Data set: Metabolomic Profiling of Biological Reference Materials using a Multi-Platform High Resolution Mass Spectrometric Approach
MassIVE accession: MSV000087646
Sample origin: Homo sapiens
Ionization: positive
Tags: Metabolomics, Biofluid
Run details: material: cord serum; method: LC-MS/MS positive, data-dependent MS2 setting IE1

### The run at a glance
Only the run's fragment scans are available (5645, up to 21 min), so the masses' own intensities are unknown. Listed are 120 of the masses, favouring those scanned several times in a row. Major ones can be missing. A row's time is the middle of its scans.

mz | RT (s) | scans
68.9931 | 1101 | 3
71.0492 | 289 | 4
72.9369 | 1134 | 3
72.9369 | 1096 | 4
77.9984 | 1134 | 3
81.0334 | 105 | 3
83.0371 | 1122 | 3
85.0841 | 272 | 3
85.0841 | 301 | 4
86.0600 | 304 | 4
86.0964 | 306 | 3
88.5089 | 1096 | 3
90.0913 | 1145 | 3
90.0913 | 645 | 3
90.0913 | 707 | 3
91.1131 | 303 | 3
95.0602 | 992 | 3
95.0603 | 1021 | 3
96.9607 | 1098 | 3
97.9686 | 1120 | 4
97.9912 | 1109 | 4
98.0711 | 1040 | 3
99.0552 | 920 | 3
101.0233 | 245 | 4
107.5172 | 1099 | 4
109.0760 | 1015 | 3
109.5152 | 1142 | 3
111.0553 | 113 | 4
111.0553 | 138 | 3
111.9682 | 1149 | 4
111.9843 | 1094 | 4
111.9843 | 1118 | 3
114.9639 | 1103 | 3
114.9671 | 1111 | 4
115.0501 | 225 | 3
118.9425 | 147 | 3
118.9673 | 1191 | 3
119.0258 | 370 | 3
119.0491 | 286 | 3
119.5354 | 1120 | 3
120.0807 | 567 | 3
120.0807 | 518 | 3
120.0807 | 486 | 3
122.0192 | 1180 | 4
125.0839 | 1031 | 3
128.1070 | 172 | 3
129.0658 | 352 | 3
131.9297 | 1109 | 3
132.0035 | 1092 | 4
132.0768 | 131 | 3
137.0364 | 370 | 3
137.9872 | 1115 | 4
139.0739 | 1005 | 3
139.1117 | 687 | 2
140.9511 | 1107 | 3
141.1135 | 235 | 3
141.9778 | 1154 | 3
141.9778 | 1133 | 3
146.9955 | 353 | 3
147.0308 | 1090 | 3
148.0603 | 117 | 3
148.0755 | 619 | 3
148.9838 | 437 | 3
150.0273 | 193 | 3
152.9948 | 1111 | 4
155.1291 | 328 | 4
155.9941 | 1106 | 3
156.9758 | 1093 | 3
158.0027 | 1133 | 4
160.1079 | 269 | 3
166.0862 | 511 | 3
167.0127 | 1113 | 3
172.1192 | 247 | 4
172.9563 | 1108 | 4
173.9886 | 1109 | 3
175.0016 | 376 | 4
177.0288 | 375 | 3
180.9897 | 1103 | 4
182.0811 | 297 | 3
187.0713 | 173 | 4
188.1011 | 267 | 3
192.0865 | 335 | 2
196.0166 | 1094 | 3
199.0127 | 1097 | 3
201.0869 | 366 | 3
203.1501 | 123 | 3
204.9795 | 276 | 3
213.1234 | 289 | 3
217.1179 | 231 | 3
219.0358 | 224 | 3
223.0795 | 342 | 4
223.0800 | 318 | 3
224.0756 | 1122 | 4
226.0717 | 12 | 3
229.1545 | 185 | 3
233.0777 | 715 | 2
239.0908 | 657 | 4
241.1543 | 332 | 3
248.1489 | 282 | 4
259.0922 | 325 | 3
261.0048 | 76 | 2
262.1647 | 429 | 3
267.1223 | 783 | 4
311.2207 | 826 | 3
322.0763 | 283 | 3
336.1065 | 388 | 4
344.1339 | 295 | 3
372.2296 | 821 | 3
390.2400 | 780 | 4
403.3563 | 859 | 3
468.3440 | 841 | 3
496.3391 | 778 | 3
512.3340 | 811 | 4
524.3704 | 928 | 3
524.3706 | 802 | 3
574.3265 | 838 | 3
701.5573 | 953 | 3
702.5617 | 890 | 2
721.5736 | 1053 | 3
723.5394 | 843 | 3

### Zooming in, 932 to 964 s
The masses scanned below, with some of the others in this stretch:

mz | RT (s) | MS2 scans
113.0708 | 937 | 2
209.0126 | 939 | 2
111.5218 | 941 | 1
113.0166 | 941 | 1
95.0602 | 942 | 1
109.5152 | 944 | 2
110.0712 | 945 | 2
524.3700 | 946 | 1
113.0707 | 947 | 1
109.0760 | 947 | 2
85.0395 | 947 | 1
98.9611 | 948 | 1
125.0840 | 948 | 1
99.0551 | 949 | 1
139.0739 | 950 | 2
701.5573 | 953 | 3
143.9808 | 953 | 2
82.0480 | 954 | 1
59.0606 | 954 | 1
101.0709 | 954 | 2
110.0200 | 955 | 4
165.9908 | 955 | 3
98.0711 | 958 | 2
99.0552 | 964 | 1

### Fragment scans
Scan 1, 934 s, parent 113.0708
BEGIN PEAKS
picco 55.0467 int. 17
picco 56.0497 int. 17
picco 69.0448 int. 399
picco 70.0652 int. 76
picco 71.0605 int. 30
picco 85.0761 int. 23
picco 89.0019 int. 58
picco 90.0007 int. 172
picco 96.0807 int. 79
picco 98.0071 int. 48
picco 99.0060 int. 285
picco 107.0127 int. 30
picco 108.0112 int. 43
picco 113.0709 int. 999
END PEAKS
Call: Ion C5H9N2O+, likely [M+H]+ of C5H8N2O; structure open.

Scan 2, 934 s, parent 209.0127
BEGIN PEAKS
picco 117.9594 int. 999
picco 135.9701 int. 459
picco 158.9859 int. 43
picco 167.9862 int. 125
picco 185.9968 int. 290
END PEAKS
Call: Reads as inorganic or metal-containing ion. Confidence 0.80.

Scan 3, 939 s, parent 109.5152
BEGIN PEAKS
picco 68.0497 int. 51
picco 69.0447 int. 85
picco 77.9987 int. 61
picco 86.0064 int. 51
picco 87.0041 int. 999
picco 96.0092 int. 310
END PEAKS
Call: Formula: undetermined. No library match.

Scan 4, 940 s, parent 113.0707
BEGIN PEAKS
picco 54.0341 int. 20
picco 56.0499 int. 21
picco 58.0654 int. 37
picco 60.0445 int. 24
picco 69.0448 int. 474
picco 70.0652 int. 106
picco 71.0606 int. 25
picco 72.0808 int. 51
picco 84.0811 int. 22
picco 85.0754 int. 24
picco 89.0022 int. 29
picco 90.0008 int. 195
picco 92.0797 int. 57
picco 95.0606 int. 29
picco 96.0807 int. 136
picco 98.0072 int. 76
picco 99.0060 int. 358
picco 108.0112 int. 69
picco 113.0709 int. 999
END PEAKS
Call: Ion C5H9N2O+, likely [M+H]+ of C5H8N2O; structure open.

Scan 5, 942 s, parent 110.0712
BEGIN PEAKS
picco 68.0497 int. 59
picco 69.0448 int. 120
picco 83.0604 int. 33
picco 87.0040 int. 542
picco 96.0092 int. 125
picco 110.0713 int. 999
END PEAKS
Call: Ion C5H8N3+, likely [M+H]+ of C5H7N3; structure open.

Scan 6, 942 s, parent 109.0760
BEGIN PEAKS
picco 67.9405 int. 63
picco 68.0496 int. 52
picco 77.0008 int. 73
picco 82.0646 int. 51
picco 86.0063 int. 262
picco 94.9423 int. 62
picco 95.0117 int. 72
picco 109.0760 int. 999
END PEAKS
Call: Composition C6H9N2+; not identified further.

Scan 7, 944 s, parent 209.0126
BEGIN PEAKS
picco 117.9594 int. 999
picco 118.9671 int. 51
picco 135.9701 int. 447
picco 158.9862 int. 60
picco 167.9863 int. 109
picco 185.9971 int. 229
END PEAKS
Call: Reads as inorganic or metal-containing ion. Confidence 0.80.

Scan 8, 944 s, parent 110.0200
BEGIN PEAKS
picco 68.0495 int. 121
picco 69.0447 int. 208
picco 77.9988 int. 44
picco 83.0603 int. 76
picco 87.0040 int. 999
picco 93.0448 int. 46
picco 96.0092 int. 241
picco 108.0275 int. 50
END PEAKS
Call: Reads as inorganic or metal-containing ion. This scan alone may not settle the call. Confidence 0.90.

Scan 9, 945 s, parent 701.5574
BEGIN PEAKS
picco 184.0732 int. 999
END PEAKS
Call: Lipid: SM 34:2;O2 (C39H77N2O6P, [M+H]+). Sum composition; the individual chains are not resolved.
Fragment ions: 184.0732 C5H15NO4P+

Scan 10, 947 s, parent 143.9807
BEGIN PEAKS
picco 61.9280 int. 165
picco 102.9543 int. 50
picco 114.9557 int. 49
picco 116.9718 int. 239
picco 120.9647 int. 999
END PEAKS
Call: Reads as inorganic or metal-containing ion. Confidence 0.80.

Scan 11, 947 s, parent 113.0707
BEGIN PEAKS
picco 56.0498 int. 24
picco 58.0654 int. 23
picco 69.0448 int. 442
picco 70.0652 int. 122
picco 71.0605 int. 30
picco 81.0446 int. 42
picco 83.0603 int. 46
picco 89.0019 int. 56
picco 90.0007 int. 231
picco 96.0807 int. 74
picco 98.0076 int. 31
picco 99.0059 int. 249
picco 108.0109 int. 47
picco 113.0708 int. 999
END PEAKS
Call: Ion C5H9N2O+, likely [M+H]+ of C5H8N2O; structure open.

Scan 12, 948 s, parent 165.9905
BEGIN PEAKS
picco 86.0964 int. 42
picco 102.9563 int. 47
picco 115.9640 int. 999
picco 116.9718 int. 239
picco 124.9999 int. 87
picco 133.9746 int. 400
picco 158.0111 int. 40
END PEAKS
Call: Reads as inorganic or metal-containing ion. Confidence 0.80.

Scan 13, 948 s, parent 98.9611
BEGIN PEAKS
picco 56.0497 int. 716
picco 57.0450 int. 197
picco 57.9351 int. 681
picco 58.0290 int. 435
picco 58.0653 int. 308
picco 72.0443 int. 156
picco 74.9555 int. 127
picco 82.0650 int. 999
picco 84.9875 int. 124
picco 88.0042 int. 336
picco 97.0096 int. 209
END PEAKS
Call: Formula: undetermined. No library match.

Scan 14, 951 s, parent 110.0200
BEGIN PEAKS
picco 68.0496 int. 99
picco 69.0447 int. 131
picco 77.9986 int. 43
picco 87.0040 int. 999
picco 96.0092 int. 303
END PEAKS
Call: Reads as inorganic or metal-containing ion. This scan alone may not settle the call. Confidence 0.90.

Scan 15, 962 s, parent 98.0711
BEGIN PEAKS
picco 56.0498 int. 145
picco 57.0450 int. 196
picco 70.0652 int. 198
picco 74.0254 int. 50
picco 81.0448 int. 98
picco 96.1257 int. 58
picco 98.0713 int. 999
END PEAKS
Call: Composition C4H8N3+; not identified further. Confidence 1.00.
Fragment ions: 98.0713 C4H8N3+ (precursor); 81.0448 C4H5N2+; 57.0450 C2H5N2+; 56.0498 C3H6N+

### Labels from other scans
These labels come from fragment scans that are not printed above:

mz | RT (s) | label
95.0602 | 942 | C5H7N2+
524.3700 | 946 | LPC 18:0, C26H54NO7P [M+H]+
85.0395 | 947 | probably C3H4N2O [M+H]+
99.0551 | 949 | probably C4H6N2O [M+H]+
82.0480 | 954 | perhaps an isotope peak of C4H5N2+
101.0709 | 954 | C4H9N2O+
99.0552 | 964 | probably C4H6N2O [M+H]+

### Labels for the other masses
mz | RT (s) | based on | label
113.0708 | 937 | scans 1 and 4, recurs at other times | probably C5H8N2O [M+H]+ (perhaps background, or a peak's tail)
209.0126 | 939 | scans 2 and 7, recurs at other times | probably an inorganic or metal-containing ion (perhaps background, or a peak's tail)
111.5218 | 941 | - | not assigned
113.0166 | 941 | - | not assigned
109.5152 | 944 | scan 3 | not assigned
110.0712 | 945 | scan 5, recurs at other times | probably C5H7N3 [M+H]+ (perhaps background, or a peak's tail)
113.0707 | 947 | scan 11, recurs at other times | probably C5H8N2O [M+H]+ (perhaps background, or a peak's tail)
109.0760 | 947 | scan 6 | probably C6H9N2+
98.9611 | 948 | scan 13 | not assigned
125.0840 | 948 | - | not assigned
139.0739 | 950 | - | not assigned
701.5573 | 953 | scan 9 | SM 34:2;O2, C39H77N2O6P [M+H]+
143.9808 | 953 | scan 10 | probably an inorganic or metal-containing ion
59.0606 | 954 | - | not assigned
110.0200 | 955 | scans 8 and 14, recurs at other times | probably an inorganic or metal-containing ion (perhaps background, or a peak's tail)
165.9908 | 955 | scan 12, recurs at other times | probably an inorganic or metal-containing ion (perhaps background, or a peak's tail)
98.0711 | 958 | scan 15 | C4H8N3+